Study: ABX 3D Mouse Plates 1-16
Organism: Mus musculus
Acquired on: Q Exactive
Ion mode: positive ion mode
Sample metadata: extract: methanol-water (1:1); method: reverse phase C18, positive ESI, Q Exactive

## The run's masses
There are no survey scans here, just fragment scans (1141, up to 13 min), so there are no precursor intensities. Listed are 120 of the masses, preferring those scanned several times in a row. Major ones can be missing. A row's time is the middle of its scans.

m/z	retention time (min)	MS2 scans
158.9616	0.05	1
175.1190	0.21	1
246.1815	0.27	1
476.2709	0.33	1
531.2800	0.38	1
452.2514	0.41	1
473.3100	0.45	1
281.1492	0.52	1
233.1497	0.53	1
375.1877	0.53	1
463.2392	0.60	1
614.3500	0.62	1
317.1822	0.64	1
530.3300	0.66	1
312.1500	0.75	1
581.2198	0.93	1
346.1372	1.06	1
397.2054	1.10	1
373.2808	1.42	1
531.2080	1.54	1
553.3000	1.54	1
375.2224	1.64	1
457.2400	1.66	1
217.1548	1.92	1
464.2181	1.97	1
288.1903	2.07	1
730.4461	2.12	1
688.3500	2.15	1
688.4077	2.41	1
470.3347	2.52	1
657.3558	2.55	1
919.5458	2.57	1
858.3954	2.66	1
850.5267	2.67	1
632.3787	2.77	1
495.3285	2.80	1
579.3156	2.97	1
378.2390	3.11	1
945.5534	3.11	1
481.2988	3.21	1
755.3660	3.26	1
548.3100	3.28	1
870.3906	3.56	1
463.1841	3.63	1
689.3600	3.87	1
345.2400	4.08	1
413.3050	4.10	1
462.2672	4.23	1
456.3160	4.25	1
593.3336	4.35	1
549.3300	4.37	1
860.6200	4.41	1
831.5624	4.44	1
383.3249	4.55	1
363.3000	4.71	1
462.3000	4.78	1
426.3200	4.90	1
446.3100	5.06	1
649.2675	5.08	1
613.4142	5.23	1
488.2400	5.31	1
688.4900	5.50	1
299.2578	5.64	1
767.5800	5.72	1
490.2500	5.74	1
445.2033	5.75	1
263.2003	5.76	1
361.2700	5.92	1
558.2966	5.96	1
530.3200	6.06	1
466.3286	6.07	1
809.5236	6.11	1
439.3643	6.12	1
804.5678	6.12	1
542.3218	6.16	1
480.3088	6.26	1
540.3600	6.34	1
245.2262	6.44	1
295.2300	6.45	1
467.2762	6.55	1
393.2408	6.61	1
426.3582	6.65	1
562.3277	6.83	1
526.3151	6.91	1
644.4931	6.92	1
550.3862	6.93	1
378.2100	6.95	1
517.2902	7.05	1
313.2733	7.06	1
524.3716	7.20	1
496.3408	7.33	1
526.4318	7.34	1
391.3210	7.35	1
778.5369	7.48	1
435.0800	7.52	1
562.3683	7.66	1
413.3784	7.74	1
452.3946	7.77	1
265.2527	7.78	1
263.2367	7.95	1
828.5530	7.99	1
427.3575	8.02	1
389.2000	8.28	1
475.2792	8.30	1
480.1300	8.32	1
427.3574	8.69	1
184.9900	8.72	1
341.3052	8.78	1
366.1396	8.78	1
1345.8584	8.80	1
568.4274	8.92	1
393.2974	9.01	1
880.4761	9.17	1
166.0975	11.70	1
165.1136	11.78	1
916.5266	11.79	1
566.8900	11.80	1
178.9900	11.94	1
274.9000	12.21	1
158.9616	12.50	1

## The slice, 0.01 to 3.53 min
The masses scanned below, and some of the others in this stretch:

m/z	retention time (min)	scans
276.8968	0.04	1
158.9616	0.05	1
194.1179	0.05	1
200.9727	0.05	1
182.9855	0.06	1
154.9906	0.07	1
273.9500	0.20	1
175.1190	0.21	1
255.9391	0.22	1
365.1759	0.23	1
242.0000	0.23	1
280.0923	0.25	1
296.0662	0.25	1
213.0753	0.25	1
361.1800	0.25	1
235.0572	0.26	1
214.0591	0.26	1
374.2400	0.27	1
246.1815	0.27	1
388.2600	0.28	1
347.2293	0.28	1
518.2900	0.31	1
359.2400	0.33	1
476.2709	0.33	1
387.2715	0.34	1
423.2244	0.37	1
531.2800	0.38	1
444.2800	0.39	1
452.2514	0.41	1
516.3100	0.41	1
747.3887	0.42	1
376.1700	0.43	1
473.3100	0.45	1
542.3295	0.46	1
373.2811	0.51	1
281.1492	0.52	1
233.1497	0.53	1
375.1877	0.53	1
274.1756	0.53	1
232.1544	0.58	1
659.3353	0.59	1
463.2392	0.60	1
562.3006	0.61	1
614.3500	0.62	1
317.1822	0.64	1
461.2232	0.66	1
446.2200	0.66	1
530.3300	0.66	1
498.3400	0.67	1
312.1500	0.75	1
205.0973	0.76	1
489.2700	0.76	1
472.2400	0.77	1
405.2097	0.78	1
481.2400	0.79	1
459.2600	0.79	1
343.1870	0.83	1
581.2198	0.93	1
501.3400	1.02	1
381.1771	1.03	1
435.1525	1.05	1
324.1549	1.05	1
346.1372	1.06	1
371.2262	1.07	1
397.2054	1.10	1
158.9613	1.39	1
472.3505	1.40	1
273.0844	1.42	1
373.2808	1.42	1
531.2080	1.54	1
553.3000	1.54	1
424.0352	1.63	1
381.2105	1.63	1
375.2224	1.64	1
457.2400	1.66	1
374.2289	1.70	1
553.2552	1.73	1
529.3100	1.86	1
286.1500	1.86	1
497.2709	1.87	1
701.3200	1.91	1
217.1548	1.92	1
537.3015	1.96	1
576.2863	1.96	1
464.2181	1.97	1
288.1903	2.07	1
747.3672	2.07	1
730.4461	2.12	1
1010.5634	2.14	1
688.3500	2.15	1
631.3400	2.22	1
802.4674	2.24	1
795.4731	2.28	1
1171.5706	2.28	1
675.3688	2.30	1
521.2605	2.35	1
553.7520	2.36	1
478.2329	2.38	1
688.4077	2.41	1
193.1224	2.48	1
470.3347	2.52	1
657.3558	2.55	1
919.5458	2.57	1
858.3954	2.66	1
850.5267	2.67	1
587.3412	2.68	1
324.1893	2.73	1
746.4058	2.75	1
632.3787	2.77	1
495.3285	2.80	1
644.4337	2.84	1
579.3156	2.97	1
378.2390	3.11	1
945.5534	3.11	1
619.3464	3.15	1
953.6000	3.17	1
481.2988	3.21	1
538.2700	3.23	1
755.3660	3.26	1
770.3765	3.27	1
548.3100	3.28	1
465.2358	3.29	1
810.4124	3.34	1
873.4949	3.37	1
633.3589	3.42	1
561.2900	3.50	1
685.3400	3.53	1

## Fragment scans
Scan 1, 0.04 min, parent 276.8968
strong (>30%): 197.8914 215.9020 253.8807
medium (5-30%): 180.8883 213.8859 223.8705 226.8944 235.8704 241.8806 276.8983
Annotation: Reads as inorganic or metal-containing ion. Estimated probability 0.80.

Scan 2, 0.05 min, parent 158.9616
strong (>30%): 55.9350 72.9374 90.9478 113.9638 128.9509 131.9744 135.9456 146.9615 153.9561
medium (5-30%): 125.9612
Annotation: Reads as salt cluster ion. Estimated probability 0.80.

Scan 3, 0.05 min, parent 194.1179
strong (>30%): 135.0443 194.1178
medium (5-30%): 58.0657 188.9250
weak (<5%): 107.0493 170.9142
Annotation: Tentatively (4-carboxyphenyl)methyl-trimethylazanium, C[N+](C)(C)Cc1ccc(C(=O)O)cc1 or a related isomer (C11H16NO2, [M]+). Estimated probability 0.51.
Candidates for C11H16NO2 [M]+, with the chance of each:
  (4-carboxyphenyl)methyl-trimethylazanium, C[N+](C)(C)Cc1ccc(C(=O)O)cc1: 0.39
  (3-carboxyphenyl)methyl-trimethylazanium, C[N+](C)(C)Cc1cccc(C(=O)O)c1: 0.03
  other: 0.58
Assigned peaks:
  58.0657 = C3H8N+
  107.0493 = C7H7O+ (C4H9NO lost)
  135.0443 = C8H7O2+ (C3H9N lost)
  194.1178 = precursor

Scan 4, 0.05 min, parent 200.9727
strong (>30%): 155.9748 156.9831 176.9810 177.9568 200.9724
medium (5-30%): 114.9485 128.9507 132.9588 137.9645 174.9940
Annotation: Reads as inorganic or metal-containing ion. Estimated probability 0.80.

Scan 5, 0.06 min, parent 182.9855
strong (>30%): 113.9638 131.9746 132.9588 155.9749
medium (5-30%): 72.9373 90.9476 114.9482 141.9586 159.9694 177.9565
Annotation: Reads as inorganic or metal-containing ion. Estimated probability 0.80.

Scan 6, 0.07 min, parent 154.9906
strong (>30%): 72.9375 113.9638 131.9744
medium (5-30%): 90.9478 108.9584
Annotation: Reads as inorganic or metal-containing ion. Estimated probability 0.80.

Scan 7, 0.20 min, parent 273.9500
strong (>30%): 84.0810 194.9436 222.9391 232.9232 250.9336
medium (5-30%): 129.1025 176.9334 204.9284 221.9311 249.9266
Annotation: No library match. Formula: undetermined.

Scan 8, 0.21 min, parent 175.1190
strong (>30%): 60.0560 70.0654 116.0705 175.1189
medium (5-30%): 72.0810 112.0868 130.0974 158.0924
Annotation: Putatively Arginine (C6H14N4O2, [M+H]+): N=C(N)NCCCC(N)C(=O)O Isomers are not excluded.
Assigned peaks:
  70.0654 = C4H8N+
  72.0810 = C4H10N+
  112.0868 = C5H10N3+ (CH5NO2 lost)
  116.0705 = C5H10NO2+ (*CCCC(N)C(=O)O)
  130.0974 = C5H12N3O+ (CH3NO lost)
  158.0924 = C6H12N3O2+ (NH3 lost)
  175.1189 = precursor

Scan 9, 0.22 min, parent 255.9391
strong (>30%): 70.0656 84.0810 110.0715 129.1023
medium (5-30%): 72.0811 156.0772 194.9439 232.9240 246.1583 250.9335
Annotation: Reads as inorganic or metal-containing ion. A better scan would help confirm this. Estimated probability 0.78.

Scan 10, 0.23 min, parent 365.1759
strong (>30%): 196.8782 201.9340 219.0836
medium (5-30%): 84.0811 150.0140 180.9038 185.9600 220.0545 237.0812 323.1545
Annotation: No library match. Formula: undetermined. By mass alone: 84.0811 C5H10N+.

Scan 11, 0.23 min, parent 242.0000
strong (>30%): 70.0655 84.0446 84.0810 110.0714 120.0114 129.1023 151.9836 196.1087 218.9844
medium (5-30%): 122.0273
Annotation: Reads as inorganic or metal-containing ion. A better scan would help confirm this. Estimated probability 0.78.

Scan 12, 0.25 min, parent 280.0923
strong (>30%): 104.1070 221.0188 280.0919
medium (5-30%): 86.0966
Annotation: [M+Na]+ of C8H20NO6P: Glycero-3-phosphocholine, C[N+](C)(C)CCOP(=O)([O-])OCC(O)CO. Estimated probability 0.98.
Candidates for C8H20NO6P [M+Na]+, with the chance of each:
  Glycero-3-phosphocholine, C[N+](C)(C)CCOP(=O)([O-])OCC(O)CO: 0.98
  other: 0.02
Assigned peaks:
  86.0966 = C5H12N+
  104.1070 = C5H14NO+ choline
  221.0188 = C5H11NaO6P+ (*CCOP(=O)([O-])OCC(O)CO)
  280.0919 = precursor

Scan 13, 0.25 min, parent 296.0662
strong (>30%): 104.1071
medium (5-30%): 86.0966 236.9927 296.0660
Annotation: Elutes with scan 12, and together they fit one molecule, C8H20NO6P, as [M+Na]+ there and [M+K]+ here. Likely Glycero-3-phosphocholine, C[N+](C)(C)CCOP(=O)([O-])OCC(O)CO (C8H20NO6P, [M+K]+). Estimated probability 0.87.
Candidates for C8H20NO6P [M+K]+, with the chance of each:
  Glycero-3-phosphocholine, C[N+](C)(C)CCOP(=O)([O-])OCC(O)CO: 0.87
  other: 0.13
Assigned peaks:
  86.0966 = C5H12N+
  104.1071 = C5H14NO+ choline
  236.9927 = C5H11KO6P+ (*CCOP(=O)([O-])OCC(O)CO)
  296.0660 = precursor

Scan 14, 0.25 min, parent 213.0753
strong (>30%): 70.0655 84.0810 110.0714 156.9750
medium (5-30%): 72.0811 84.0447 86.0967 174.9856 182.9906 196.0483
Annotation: Comes out with scan 8, and the two masses fit one molecule, C6H14N4O2, as [M+H]+ there and [M+K]+ here. The ion is then C6H14KN4O2+.
Candidates for C6H14N4O2 [M+K]+, with the chance of each:
  Arginine, NC(N)=NCCCC(N)C(=O)O: 0.43
  other: 0.57
Assigned peaks:
  70.0655 = C4H8N+
  72.0811 = C4H10N+
  84.0447 = C4H6NO+
  84.0810 = C5H10N+
  86.0967 = C5H12N+
  110.0714 = C5H8N3+
  196.0483 = C6H11KN3O2+ (NH3 lost)

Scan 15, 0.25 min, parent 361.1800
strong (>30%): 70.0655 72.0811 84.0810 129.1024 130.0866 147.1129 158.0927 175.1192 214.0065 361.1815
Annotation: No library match. Formula: undetermined. By mass alone: 158.0927 C6H12N3O2+, 147.1129 C6H15N2O2+, 130.0866 C6H12NO2+, 129.1024 C6H13N2O+, 84.0810 C5H10N+, 72.0811 C4H10N+, 70.0655 C4H8N+. Commonly read as 84.0810 (lysine or pipecolate immonium), 70.0655 (proline immonium), though other structures fit.

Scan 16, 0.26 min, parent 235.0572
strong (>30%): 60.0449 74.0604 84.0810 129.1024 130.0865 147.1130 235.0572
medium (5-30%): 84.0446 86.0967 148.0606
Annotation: Best ion formula, uncertain: C6H13KN4NaO2+. Another ion of the same compound would help confirm this. Estimated probability 0.89.
Assigned peaks:
  60.0449 = C2H6NO+
  74.0604 = C3H8NO+
  84.0446 = C4H6NO+
  84.0810 = C5H10N+
  86.0967 = C5H12N+
  129.1024 = C6H13N2O+
  235.0572 = precursor

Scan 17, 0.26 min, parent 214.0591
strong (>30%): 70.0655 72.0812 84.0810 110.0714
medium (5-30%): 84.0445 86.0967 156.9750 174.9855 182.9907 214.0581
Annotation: [M+K]+ of C6H13N3O3; best candidate, uncertain: Citrulline, NC(=O)NCCCC(N)C(=O)O. Estimated probability 0.64.
Candidates for C6H13N3O3 [M+K]+, with the chance of each:
  Citrulline, NC(=O)NCCCC(N)C(=O)O: 0.64
  other: 0.36
Assigned peaks:
  70.0655 = C4H8N+
  72.0812 = C4H10N+
  84.0445 = C4H6NO+
  84.0810 = C5H10N+
  86.0967 = C5H12N+
  110.0714 = C5H8N3+
  214.0581 = precursor

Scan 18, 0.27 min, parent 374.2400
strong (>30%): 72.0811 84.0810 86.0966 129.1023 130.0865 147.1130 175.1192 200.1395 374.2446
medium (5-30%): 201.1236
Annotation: Tentatively asparagylleucyllysine, CC(C)CC(NC(=O)C(N)CC(N)=O)C(=O)NC(CCCCN)C(=O)O or a related isomer (C16H31N5O5, [M+H]+). Estimated probability 0.52.
Candidates for C16H31N5O5 [M+H]+, with the chance of each:
  asparagylleucyllysine, CC(C)CC(NC(=O)C(N)CC(N)=O)C(=O)NC(CCCCN)C(=O)O: 0.21
  asparagylisoleucyllysine, CCC(C)C(NC(=O)C(N)CC(N)=O)C(=O)NC(CCCCN)C(=O)O: 0.07
  other: 0.72
Assigned peaks:
  72.0811 = C4H10N+
  84.0810 = C5H10N+
  86.0966 = C5H12N+
  129.1023 = C6H13N2O+
  130.0865 = C6H12NO2+
  147.1130 = C6H15N2O2+
  175.1192 = C6H15N4O2+
  200.1395 = C9H18N3O2+
  201.1236 = C9H17N2O3+
  374.2446 = precursor

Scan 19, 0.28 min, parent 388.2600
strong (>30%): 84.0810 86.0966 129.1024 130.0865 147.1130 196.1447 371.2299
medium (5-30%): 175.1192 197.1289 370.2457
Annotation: Ion C22H34N3O3+; neutral C22H33N3O3, RDBE 8; structure open.
Assigned peaks:
  84.0810 = C5H10N+
  86.0966 = C5H12N+
  129.1024 = C6H13N2O+
  130.0865 = C6H12NO2+
  147.1130 = C6H15N2O2+
  196.1447 = C10H18N3O+
  197.1289 = C10H17N2O2+

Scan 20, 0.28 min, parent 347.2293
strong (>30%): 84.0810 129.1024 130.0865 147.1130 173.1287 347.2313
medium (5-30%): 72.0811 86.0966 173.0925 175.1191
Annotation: C15H31N4O5+; most likely C15H30N4O5 as [M+H]+. No structure assigned. Estimated probability 0.99.
Candidates for C15H30N4O5 [M+H]+, with the chance of each:
  isoleucylseryllysine, CCC(C)C(N)C(=O)NC(CO)C(=O)NC(CCCCN)C(=O)O: 0.13
  Leu-Ser-Lys, CC(C)CC(N)C(=O)NC(CO)C(=O)NC(CCCCN)C(=O)O: 0.09
  serylisoleucyllysine, CCC(C)C(NC(=O)C(N)CO)C(=O)NC(CCCCN)C(=O)O: 0.06
  serylleucyllysine, CC(C)CC(NC(=O)C(N)CO)C(=O)NC(CCCCN)C(=O)O: 0.05
  other: 0.67
Assigned peaks:
  72.0811 = C4H10N+
  84.0810 = C5H10N+
  86.0966 = C5H12N+
  129.1024 = C6H13N2O+
  130.0865 = C6H12NO2+
  147.1130 = C6H15N2O2+
  173.0925 = C7H13N2O3+
  173.1287 = C8H17N2O2+
  175.1191 = C6H15N4O2+
  347.2313 = precursor

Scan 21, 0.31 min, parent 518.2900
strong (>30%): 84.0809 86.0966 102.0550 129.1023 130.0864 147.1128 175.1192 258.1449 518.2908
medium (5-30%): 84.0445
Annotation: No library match. Formula: undetermined. By mass alone: 147.1128 C6H15N2O2+, 130.0864 C6H12NO2+, 129.1023 C6H13N2O+, 102.0550 C4H8NO2+, 86.0966 C5H12N+, 84.0809 C5H10N+, 84.0445 C4H6NO+. Commonly read as 86.0966 (leucine or isoleucine immonium), 84.0809 (lysine or pipecolate immonium), 84.0445 (glutamate or glutamine fragment), though other structures fit.

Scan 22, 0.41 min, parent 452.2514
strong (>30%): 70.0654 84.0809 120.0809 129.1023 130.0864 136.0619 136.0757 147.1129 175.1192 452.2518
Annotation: C21H34N5O6+; most likely C21H33N5O6 as [M+H]+. No structure assigned. Estimated probability 0.93.
Candidates for C21H33N5O6 [M+H]+, with the chance of each:
  CC(N)C(=O)NC(CO)C(=O)NC(Cc1ccccc1)C(=O)NC(CCCCN)C(=O)O (in silico): 0.15
  CC(NC(=O)C(N)CO)C(=O)NC(Cc1ccccc1)C(=O)NC(CCCCN)C(=O)O (in silico): 0.03
  other: 0.82
Assigned peaks:
  70.0654 = C4H8N+
  84.0809 = C5H10N+
  120.0809 = C8H10N+
  129.1023 = C6H13N2O+
  130.0864 = C6H12NO2+
  136.0619 = C5H6N5+
  136.0757 = C8H10NO+
  147.1129 = C6H15N2O2+
  175.1192 = C6H15N4O2+
  452.2518 = precursor

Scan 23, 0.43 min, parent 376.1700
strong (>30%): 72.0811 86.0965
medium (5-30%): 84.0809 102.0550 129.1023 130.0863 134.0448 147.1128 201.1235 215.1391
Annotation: Tentatively Leu-Asp-Glu, CC(C)CC(N)C(=O)NC(CC(=O)O)C(=O)NC(CCC(=O)O)C(=O)O or a related isomer (C15H25N3O8, [M+H]+). Estimated probability 0.52.
Candidates for C15H25N3O8 [M+H]+, with the chance of each:
  Leu-Asp-Glu, CC(C)CC(N)C(=O)NC(CC(=O)O)C(=O)NC(CCC(=O)O)C(=O)O: 0.08
  Leu-Glu-Asp, CC(C)CC(N)C(=O)NC(CCC(=O)O)C(=O)NC(CC(=O)O)C(=O)O: 0.08
  other: 0.84
Assigned peaks:
  72.0811 = C4H10N+
  84.0809 = C5H10N+
  86.0965 = C5H12N+
  102.0550 = C4H8NO2+
  129.1023 = C6H13N2O+
  130.0863 = C6H12NO2+
  134.0448 = C4H8NO4+
  147.1128 = C6H15N2O2+
  201.1235 = C9H17N2O3+
  215.1391 = C10H19N2O3+

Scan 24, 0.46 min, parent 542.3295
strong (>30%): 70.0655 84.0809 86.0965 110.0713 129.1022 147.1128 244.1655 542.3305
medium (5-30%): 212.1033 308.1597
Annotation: C24H44N7O7+; most likely C24H43N7O7 as [M+H]+. No structure assigned. Estimated probability 0.95.
Candidates for C24H43N7O7 [M+H]+, with the chance of each:
  CC(C)CC(NC(=O)C1CCCN1C(=O)C(N)CC(N)=O)C(=O)NC(C)C(=O)NC(CCCCN)C(=O)O (in silico): 0.15
  other: 0.85
Assigned peaks:
  70.0655 = C4H8N+
  84.0809 = C5H10N+
  86.0965 = C5H12N+
  110.0713 = C5H8N3+
  129.1022 = C6H13N2O+
  147.1128 = C6H15N2O2+
  212.1033 = C9H14N3O3+
  244.1655 = C11H22N3O3+
  542.3305 = precursor

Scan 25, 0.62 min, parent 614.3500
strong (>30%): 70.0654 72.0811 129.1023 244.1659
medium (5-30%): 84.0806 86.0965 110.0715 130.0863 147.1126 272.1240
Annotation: Ion formula C27H48N7O9+; adduct and structure open. Estimated probability 0.99.
Assigned peaks:
  70.0654 = C4H8N+
  72.0811 = C4H10N+
  84.0806 = C5H10N+
  86.0965 = C5H12N+
  110.0715 = C5H8N3+
  129.1023 = C6H13N2O+
  130.0863 = C6H12NO2+
  147.1126 = C6H15N2O2+
  244.1659 = C11H22N3O3+
  272.1240 = C11H18N3O5+

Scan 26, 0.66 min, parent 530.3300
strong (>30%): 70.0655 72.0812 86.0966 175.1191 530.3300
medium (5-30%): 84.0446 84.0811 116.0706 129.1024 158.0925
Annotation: C23H44N7O7+; most likely C23H43N7O7 as [M+H]+. No structure assigned. Estimated probability 0.97. Class: Polypeptides.
Assigned peaks:
  70.0655 = C4H8N+
  72.0812 = C4H10N+
  84.0446 = C4H6NO+
  84.0811 = C5H10N+
  86.0966 = C5H12N+
  116.0706 = C5H10NO2+
  129.1024 = C6H13N2O+
  158.0925 = C6H12N3O2+
  175.1191 = C6H15N4O2+
  530.3300 = precursor

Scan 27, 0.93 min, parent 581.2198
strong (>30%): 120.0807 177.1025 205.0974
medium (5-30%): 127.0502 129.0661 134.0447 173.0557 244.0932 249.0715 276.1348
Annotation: C24H33N6O11+; most likely C24H32N6O11 as [M+H]+. No structure assigned. Estimated probability 0.98.
Candidates for C24H32N6O11 [M+H]+, with the chance of each:
  CC(NC(=O)C(Cc1ccccc1)NC(=O)CN)C(=O)NCC(=O)NC(CC(=O)O)C(=O)NC(CC(=O)O)C(=O)O (in silico): 0.14
  other: 0.86
Assigned peaks:
  120.0807 = C8H10N+
  127.0502 = C5H7N2O2+
  129.0661 = C5H9N2O2+
  134.0447 = C4H8NO4+
  173.0557 = C6H9N2O4+
  177.1025 = C10H13N2O+
  205.0974 = C11H13N2O2+
  244.0932 = C9H14N3O5+
  249.0715 = C8H13N2O7+
  276.1348 = C14H18N3O3+

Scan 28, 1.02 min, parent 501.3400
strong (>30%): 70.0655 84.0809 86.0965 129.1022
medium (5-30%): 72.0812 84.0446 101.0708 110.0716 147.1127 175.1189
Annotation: C23H45N6O6+; most likely C23H44N6O6 as [M+H]+. No structure assigned. Estimated probability 0.95.
Candidates for C23H44N6O6 [M+H]+, with the chance of each:
  CCC(C)C(NC(=O)C(N)CCC(N)=O)C(=O)NC(CC(C)C)C(=O)NC(CCCCN)C(=O)O (in silico): 0.04
  CC(C)CC(NC(=O)C(N)CCC(N)=O)C(=O)NC(CC(C)C)C(=O)NC(CCCCN)C(=O)O (in silico): 0.04
  CCC(C)C(NC(=O)C(N)CCC(N)=O)C(=O)NC(C(=O)NC(CCCCN)C(=O)O)C(C)CC (in silico): 0.03
  other: 0.89
Assigned peaks:
  70.0655 = C4H8N+
  72.0812 = C4H10N+
  84.0446 = C4H6NO+
  84.0809 = C5H10N+
  86.0965 = C5H12N+
  101.0708 = C4H9N2O+
  110.0716 = C5H8N3+
  129.1022 = C6H13N2O+
  147.1127 = C6H15N2O2+
  175.1189 = C6H15N4O2+

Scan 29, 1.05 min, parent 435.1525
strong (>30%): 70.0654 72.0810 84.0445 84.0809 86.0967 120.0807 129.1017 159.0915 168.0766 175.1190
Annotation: [M+H]+ of C19H22N4O8; probably NC(Cc1c[nH]c2ccccc12)C(=O)NC(CC(=O)O)C(=O)NC(CC(=O)O)C(=O)O or a near isomer. Estimated probability 0.73.
Assigned peaks:
  70.0654 = C4H8N+
  72.0810 = C4H10N+
  84.0445 = C4H6NO+
  84.0809 = C5H10N+
  86.0967 = C5H12N+
  120.0807 = C8H10N+
  129.1017 = C6H13N2O+
  159.0915 = C10H11N2+
  168.0766 = C7H10N3O2+
  175.1190 = C6H15N4O2+

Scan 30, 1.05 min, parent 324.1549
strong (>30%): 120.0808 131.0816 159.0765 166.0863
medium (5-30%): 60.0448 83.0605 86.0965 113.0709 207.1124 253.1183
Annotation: [M+H]+ of C15H21N3O5; probably Ala-Ser-Phe, CC(N)C(=O)NC(CO)C(=O)NC(Cc1ccccc1)C(=O)O or a near isomer. Estimated probability 0.77.
Assigned peaks:
  60.0448 = C2H6NO+
  83.0605 = C4H7N2+
  86.0965 = C5H12N+
  113.0709 = C5H9N2O+
  120.0808 = C8H10N+
  131.0816 = C5H11N2O2+
  159.0765 = C6H11N2O3+
  166.0863 = C9H12NO2+
  207.1124 = C11H15N2O2+
  253.1183 = C12H17N2O4+ (C3H5NO lost)

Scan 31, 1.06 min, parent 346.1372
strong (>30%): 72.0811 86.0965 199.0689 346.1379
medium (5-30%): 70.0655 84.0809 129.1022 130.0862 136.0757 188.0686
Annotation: Comes out with scan 30, and together they fit one molecule, C15H21N3O5, as [M+H]+ there and [M+Na]+ here. That would make the ion C15H21N3NaO5+.
Candidates for C15H21N3O5 [M+Na]+, with the chance of each:
  Ser-Ala-Phe, CC(NC(=O)C(N)CO)C(=O)NC(Cc1ccccc1)C(=O)O: 0.13
  Ala-Ser-Phe, CC(N)C(=O)NC(CO)C(=O)NC(Cc1ccccc1)C(=O)O: 0.05
  other: 0.82
Assigned peaks:
  70.0655 = C4H8N+
  72.0811 = C4H10N+
  84.0809 = C5H10N+
  86.0965 = C5H12N+
  129.1022 = C6H13N2O+
  130.0862 = C6H12NO2+
  136.0757 = C8H10NO+
  188.0686 = C9H11NNaO2+
  199.0689 = C6H12N2NaO4+
  346.1379 = precursor

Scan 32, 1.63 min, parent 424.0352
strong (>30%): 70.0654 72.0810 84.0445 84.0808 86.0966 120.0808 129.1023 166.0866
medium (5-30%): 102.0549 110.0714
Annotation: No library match. Candidate ion formulas, none certain: C13H19BrN3O8+ 0.09. By mass alone: 129.1023 C6H13N2O+, 120.0808 C8H10N+, 110.0714 C5H8N3+, 102.0549 C4H8NO2+, 86.0966 C5H12N+, 84.0808 C5H10N+, 84.0445 C4H6NO+, 72.0810 C4H10N+, 70.0654 C4H8N+. Commonly read as 120.0808 (phenylalanine immonium), 110.0714 (histidine immonium), 86.0966 (leucine or isoleucine immonium), though other structures fit.

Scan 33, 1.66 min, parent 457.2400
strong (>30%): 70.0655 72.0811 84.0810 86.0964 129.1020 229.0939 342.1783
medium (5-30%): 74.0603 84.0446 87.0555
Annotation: C19H33N6O7+; most likely C19H32N6O7 as [M+H]+. No structure assigned. Estimated probability 0.92. Class: Polypeptides.
Candidates for C19H32N6O7 [M+H]+, with the chance of each:
  CC(C)CC(NC(=O)C(CC(N)=O)NC(=O)C(N)CC(N)=O)C(=O)N1CCCC1C(=O)O (in silico): 0.11
  CCC(C)C(NC(=O)C(CC(N)=O)NC(=O)C(N)CC(N)=O)C(=O)N1CCCC1C(=O)O (in silico): 0.05
  other: 0.84
Assigned peaks:
  70.0655 = C4H8N+
  72.0811 = C4H10N+
  74.0603 = C3H8NO+
  84.0446 = C4H6NO+
  84.0810 = C5H10N+
  86.0964 = C5H12N+
  87.0555 = C3H7N2O+
  129.1020 = C6H13N2O+
  229.0939 = C8H13N4O4+
  342.1783 = C14H24N5O5+

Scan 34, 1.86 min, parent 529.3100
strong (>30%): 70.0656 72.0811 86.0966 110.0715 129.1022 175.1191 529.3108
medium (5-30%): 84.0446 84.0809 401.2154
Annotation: C22H41N8O7+; most likely C22H40N8O7 as [M+H]+. No structure assigned. Estimated probability 0.90.
Candidates for C22H40N8O7 [M+H]+, with the chance of each:
  N=C(N)NCCCC(NC(=O)C(CCC(=O)O)NC(=O)C1CCCN1)C(=O)NC(CCCCN)C(=O)O (in silico): 0.07
  N=C(N)NCCCC(N)C(=O)N1CCCC1C(=O)NC(CCC(=O)O)C(=O)NC(CCCCN)C(=O)O (in silico): 0.03
  N=C(N)NCCCC(NC(=O)C(CCC(=O)O)NC(=O)C1CCCN1C(=O)C(N)CCCCN)C(=O)O (in silico): 0.03
  other: 0.87
Assigned peaks:
  70.0656 = C4H8N+
  72.0811 = C4H10N+
  84.0446 = C4H6NO+
  84.0809 = C5H10N+
  86.0966 = C5H12N+
  110.0715 = C5H8N3+
  129.1022 = C6H13N2O+
  175.1191 = C6H15N4O2+
  401.2154 = C16H29N6O6+
  529.3108 = precursor

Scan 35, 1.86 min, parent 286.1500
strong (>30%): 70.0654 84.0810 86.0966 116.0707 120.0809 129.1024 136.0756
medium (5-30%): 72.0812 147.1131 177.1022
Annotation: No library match. Candidate ion formulas, none certain: C10H24NO8+ 0.17. By mass alone: 147.1131 C6H15N2O2+, 129.1024 C6H13N2O+, 86.0966 C5H12N+, 84.0810 C5H10N+, 72.0812 C4H10N+, 70.0654 C4H8N+. Commonly read as 86.0966 (leucine or isoleucine immonium), 84.0810 (lysine or pipecolate immonium), 70.0654 (proline immonium), though other structures fit.

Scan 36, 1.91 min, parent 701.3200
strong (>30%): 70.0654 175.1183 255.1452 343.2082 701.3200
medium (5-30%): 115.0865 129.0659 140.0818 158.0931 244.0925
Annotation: C27H45N10O12+; most likely C27H44N10O12 as [M+H]+. No structure assigned. Estimated probability 0.94.
Candidates for C27H44N10O12 [M+H]+, with the chance of each:
  CC(N)C(=O)NCC(=O)NC(CC(=O)O)C(=O)NC(CC(=O)O)C(=O)NC(C)C(=O)N1CCCC1C(=O)NC(CCCN=C(N)N)C(=O)O: 0.18
  other: 0.82
Assigned peaks:
  70.0654 = C4H8N+
  115.0865 = C5H11N2O+
  129.0659 = C5H9N2O2+
  140.0818 = C6H10N3O+
  158.0931 = C6H12N3O2+
  175.1183 = C6H15N4O2+
  244.0925 = C9H14N3O5+
  701.3200 = precursor

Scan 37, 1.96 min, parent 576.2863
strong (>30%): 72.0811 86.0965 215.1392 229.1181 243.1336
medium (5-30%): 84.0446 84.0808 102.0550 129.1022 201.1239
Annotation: C24H42N5O11+; most likely C24H41N5O11 as [M+H]+. No structure assigned. Estimated probability 0.99.
Assigned peaks:
  72.0811 = C4H10N+
  84.0446 = C4H6NO+
  84.0808 = C5H10N+
  86.0965 = C5H12N+
  102.0550 = C4H8NO2+
  129.1022 = C6H13N2O+
  201.1239 = C9H17N2O3+
  215.1392 = C10H19N2O3+
  229.1181 = C10H17N2O4+
  243.1336 = C11H19N2O4+

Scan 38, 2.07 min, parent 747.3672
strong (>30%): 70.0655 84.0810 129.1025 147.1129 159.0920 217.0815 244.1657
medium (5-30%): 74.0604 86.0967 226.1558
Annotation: C34H51N8O11+; most likely C34H50N8O11 as [M+H]+. No structure assigned. Estimated probability 0.97.
Candidates for C34H50N8O11 [M+H]+, with the chance of each:
  CC(O)C(N)C(=O)NC(CC(=O)O)C(=O)NC(C(=O)NC(Cc1c[nH]c2ccccc12)C(=O)N1CCCC1C(=O)NC(CCCCN)C(=O)O)C(C)O (in silico): 0.13
  other: 0.87
Assigned peaks:
  70.0655 = C4H8N+
  74.0604 = C3H8NO+
  84.0810 = C5H10N+
  86.0967 = C5H12N+
  129.1025 = C6H13N2O+
  147.1129 = C6H15N2O2+
  159.0920 = C10H11N2+
  217.0815 = C8H13N2O5+
  226.1558 = C11H20N3O2+
  244.1657 = C11H22N3O3+

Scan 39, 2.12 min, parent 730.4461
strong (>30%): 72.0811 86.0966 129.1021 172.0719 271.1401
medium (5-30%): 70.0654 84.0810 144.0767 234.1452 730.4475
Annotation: C32H60N9O10+; most likely C32H59N9O10 as [M+H]+. No structure assigned. Estimated probability 0.90.
Assigned peaks:
  70.0654 = C4H8N+
  72.0811 = C4H10N+
  84.0810 = C5H10N+
  86.0966 = C5H12N+
  129.1021 = C6H13N2O+
  144.0767 = C5H10N3O2+
  172.0719 = C6H10N3O3+
  234.1452 = C9H20N3O4+
  730.4475 = precursor

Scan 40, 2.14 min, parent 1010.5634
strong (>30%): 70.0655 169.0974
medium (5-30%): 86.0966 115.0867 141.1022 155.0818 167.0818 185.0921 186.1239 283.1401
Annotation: Ion formula C44H76N13O14+; adduct and structure open. Estimated probability 0.90.
Assigned peaks:
  70.0655 = C4H8N+
  86.0966 = C5H12N+
  115.0867 = C5H11N2O+
  141.1022 = C7H13N2O+
  155.0818 = C7H11N2O2+
  167.0818 = C8H11N2O2+
  169.0974 = C8H13N2O2+
  185.0921 = C8H13N2O3+
  186.1239 = C8H16N3O2+

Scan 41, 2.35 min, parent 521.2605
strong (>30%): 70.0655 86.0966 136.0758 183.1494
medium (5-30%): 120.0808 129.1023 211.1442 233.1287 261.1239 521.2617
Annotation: C25H37N4O8+; most likely C25H36N4O8 as [M+H]+. No structure assigned. Estimated probability 0.92. Class: Polypeptides.
Candidates for C25H36N4O8 [M+H]+, with the chance of each:
  CCC(C)C(NC(=O)C1CCCN1C(=O)C(N)Cc1ccc(O)cc1)C(=O)NC(CCC(=O)O)C(=O)O (in silico): 0.15
  CC(C)CC(NC(=O)C1CCCN1C(=O)C(N)Cc1ccc(O)cc1)C(=O)NC(CCC(=O)O)C(=O)O (in silico): 0.05
  other: 0.80
Assigned peaks:
  70.0655 = C4H8N+
  86.0966 = C5H12N+
  120.0808 = C8H10N+
  129.1023 = C6H13N2O+
  136.0758 = C8H10NO+
  183.1494 = C10H19N2O+
  211.1442 = C11H19N2O2+
  233.1287 = C13H17N2O2+
  261.1239 = C14H17N2O3+
  521.2617 = precursor

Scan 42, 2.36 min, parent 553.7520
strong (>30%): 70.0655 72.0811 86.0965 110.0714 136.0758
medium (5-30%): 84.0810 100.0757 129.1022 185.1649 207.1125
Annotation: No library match. Formula: undetermined. By mass alone: 136.0758 C8H10NO+, 129.1022 C6H13N2O+, 110.0714 C5H8N3+, 100.0757 C5H10NO+, 86.0965 C5H12N+, 84.0810 C5H10N+, 72.0811 C4H10N+, 70.0655 C4H8N+. Commonly read as 136.0758 (tyrosine immonium), 110.0714 (histidine immonium), 86.0965 (leucine or isoleucine immonium), though other structures fit.

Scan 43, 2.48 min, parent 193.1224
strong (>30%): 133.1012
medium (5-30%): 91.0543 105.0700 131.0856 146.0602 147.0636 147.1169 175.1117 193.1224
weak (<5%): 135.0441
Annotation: Ion formula C12H17O2+; adduct and structure open. Estimated probability 1.00.
Candidates for C12H16O2 [M+H]+, with the chance of each:
  CC(=O)OC1CC2CC1C1CC=CC21: 0.22
  C=C(C)C1C=CC2(C)OC(=O)CC2C1: 0.06
  other: 0.72
Assigned peaks:
  91.0543 = C7H7+
  105.0700 = C8H9+ (C4H8O2 lost)
  131.0856 = C10H11+ (C2H6O2 lost)
  133.1012 = C10H13+ (C2H4O2 lost)
  135.0441 = C8H7O2+ (C4H10 lost)
  147.1169 = C11H15+ (CH2O2 lost)
  175.1117 = C12H15O+ (H2O lost)
  193.1224 = precursor

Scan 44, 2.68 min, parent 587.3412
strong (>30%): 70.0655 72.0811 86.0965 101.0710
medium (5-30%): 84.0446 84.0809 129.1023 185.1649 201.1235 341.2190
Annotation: C26H47N6O9+; most likely C26H46N6O9 as [M+H]+. No structure assigned. Estimated probability 0.91. Class: Carboxylic acids and derivatives.
Assigned peaks:
  70.0655 = C4H8N+
  72.0811 = C4H10N+
  84.0446 = C4H6NO+
  84.0809 = C5H10N+
  86.0965 = C5H12N+
  101.0710 = C4H9N2O+
  129.1023 = C6H13N2O+
  185.1649 = C10H21N2O+
  201.1235 = C9H17N2O3+
  341.2190 = C16H29N4O4+

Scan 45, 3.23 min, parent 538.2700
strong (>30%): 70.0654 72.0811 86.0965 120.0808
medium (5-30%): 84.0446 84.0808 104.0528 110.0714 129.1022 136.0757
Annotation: C25H40N5O6S+; most likely C25H39N5O6S as [M+H]+. No structure assigned. A better scan would help confirm this. Estimated probability 0.89.
Assigned peaks:
  70.0654 = C4H8N+
  72.0811 = C4H10N+
  84.0446 = C4H6NO+
  84.0808 = C5H10N+
  86.0965 = C5H12N+
  104.0528 = C4H10NS+
  110.0714 = C5H8N3+
  120.0808 = C8H10N+
  129.1022 = C6H13N2O+
  136.0757 = C8H10NO+

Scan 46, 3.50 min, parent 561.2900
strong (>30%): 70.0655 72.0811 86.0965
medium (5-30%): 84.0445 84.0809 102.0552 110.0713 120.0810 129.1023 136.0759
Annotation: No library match. Formula: undetermined. By mass alone: 136.0759 C8H10NO+, 129.1023 C6H13N2O+, 120.0810 C8H10N+, 110.0713 C5H8N3+, 102.0552 C4H8NO2+, 86.0965 C5H12N+, 84.0809 C5H10N+, 84.0445 C4H6NO+, 72.0811 C4H10N+, 70.0655 C4H8N+. Commonly read as 136.0759 (tyrosine immonium), 120.0810 (phenylalanine immonium), 110.0713 (histidine immonium), though other structures fit.

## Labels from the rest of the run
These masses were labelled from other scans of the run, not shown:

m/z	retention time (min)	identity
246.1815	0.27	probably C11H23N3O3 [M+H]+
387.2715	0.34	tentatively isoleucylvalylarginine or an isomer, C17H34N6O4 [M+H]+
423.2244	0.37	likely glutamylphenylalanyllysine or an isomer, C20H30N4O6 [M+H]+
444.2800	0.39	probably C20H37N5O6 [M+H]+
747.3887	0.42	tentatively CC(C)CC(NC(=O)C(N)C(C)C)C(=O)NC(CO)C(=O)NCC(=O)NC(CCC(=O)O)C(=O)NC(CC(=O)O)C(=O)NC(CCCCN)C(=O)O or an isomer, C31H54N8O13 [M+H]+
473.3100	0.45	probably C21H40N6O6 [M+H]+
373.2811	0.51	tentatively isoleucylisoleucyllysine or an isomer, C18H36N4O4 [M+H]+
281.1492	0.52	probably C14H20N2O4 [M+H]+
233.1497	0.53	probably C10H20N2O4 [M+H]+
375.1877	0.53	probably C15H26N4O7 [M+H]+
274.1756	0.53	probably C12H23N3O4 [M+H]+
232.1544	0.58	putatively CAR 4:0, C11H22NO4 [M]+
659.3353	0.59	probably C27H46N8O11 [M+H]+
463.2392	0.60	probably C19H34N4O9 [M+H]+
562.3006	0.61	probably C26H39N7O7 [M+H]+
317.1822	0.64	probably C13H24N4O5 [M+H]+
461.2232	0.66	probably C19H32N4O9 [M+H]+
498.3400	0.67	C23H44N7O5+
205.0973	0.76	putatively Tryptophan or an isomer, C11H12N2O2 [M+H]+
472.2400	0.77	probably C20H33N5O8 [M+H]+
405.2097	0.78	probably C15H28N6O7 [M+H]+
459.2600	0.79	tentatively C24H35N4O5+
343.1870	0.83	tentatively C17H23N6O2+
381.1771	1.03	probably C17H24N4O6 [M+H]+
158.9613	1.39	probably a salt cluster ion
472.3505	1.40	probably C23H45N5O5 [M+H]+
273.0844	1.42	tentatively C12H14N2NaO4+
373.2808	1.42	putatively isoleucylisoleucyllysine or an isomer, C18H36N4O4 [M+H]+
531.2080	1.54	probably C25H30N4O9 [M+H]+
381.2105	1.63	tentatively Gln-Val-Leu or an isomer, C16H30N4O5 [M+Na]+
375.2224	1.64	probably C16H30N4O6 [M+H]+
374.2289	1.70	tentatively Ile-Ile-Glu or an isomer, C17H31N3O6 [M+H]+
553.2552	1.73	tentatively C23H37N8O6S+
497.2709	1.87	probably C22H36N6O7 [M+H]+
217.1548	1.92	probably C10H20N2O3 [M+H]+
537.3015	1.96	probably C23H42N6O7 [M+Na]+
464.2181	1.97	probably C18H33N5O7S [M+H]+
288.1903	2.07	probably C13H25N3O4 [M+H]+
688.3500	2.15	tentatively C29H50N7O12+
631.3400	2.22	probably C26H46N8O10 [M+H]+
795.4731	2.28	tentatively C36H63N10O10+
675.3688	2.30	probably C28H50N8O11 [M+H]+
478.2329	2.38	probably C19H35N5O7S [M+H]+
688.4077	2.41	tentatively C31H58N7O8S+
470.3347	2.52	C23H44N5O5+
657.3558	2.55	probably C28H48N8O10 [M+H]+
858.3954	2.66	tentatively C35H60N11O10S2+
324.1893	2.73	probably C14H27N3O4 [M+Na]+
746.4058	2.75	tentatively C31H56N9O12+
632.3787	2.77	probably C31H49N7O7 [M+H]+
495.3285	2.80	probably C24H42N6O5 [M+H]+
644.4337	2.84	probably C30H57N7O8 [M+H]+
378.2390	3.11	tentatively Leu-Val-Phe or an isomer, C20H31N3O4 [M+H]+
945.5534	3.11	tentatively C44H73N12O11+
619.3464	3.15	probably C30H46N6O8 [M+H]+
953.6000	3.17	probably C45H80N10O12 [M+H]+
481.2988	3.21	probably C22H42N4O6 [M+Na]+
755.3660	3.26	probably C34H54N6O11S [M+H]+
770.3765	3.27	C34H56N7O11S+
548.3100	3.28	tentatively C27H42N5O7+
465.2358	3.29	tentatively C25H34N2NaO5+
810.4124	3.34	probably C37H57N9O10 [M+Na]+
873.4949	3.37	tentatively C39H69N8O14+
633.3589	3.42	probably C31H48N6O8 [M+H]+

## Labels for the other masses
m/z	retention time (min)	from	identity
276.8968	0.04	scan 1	probably an inorganic or metal-containing ion
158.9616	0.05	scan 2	probably a salt cluster ion
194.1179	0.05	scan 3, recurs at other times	tentatively (4-carboxyphenyl)methyl-trimethylazanium or an isomer, C11H16NO2 [M]+, usually a lab contaminant (perhaps background, or a peak's tail)
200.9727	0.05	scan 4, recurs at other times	probably an inorganic or metal-containing ion (perhaps background, or a peak's tail)
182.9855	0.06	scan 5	probably an inorganic or metal-containing ion
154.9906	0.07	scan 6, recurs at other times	probably an inorganic or metal-containing ion (perhaps background, or a peak's tail)
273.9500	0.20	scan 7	unknown
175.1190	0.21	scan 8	putatively Arginine, C6H14N4O2 [M+H]+
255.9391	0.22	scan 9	probably an inorganic or metal-containing ion
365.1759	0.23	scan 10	unknown
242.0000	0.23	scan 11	probably an inorganic or metal-containing ion
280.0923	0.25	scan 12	Glycero-3-phosphocholine, C8H20NO6P [M+Na]+
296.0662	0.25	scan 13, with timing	probably [M+K]+ of the molecule that gives 280.0923 (Glycero-3-phosphocholine)
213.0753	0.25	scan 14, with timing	probably [M+K]+ of the molecule that gives 175.1190 (putatively Arginine)
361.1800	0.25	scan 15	unknown
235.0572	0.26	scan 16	tentatively C6H13KN4NaO2+
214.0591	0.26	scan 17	tentatively Citrulline, C6H13N3O3 [M+K]+
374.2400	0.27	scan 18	tentatively asparagylleucyllysine or an isomer, C16H31N5O5 [M+H]+
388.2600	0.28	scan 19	C22H34N3O3+
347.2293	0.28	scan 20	probably C15H30N4O5 [M+H]+
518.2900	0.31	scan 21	unknown
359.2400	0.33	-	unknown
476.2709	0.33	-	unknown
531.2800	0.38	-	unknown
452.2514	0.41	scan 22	probably C21H33N5O6 [M+H]+
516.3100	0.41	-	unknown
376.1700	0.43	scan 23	tentatively Leu-Asp-Glu or an isomer, C15H25N3O8 [M+H]+
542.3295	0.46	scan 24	probably C24H43N7O7 [M+H]+
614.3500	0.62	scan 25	C27H48N7O9+
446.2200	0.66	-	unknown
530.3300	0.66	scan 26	probably C23H43N7O7 [M+H]+
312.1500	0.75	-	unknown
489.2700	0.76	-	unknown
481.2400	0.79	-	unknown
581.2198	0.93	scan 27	probably C24H32N6O11 [M+H]+
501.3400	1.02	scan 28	probably C23H44N6O6 [M+H]+
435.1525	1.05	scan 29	likely NC(Cc1c[nH]c2ccccc12)C(=O)NC(CC(=O)O)C(=O)NC(CC(=O)O)C(=O)O or an isomer, C19H22N4O8 [M+H]+
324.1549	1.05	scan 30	likely Ala-Ser-Phe or an isomer, C15H21N3O5 [M+H]+
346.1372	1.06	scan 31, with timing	probably [M+Na]+ of the molecule that gives 324.1549 (likely Ala-Ser-Phe or an isomer)
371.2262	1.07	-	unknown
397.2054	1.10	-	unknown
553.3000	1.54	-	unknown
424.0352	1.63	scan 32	unknown
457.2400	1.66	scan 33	probably C19H32N6O7 [M+H]+
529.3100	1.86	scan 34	probably C22H40N8O7 [M+H]+
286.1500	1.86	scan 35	unknown
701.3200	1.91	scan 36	probably C27H44N10O12 [M+H]+
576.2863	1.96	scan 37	probably C24H41N5O11 [M+H]+
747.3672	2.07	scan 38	probably C34H50N8O11 [M+H]+
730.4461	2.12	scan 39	probably C32H59N9O10 [M+H]+
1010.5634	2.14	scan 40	C44H76N13O14+
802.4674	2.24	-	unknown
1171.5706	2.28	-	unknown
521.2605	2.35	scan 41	probably C25H36N4O8 [M+H]+
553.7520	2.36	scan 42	unknown
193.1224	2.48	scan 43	C12H17O2+
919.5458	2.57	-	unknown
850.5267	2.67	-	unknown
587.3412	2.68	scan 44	probably C26H46N6O9 [M+H]+
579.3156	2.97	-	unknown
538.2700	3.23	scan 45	probably C25H39N5O6S [M+H]+
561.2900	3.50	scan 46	unknown
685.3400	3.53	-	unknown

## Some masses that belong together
- At 0.21 min, 2 masses probably come from one molecule, putatively Arginine (C6H14N4O2): 175.1190 [M+H]+ and 213.0753 [M+K]+.
- At 0.25 min, 2 masses probably come from one molecule, Glycero-3-phosphocholine (C8H20NO6P): 280.0923 [M+Na]+ and 296.0662 [M+K]+.
- At 1.05 min, 2 masses probably come from one molecule, likely Ala-Ser-Phe or an isomer (C15H21N3O5): 324.1549 [M+H]+ and 346.1372 [M+Na]+.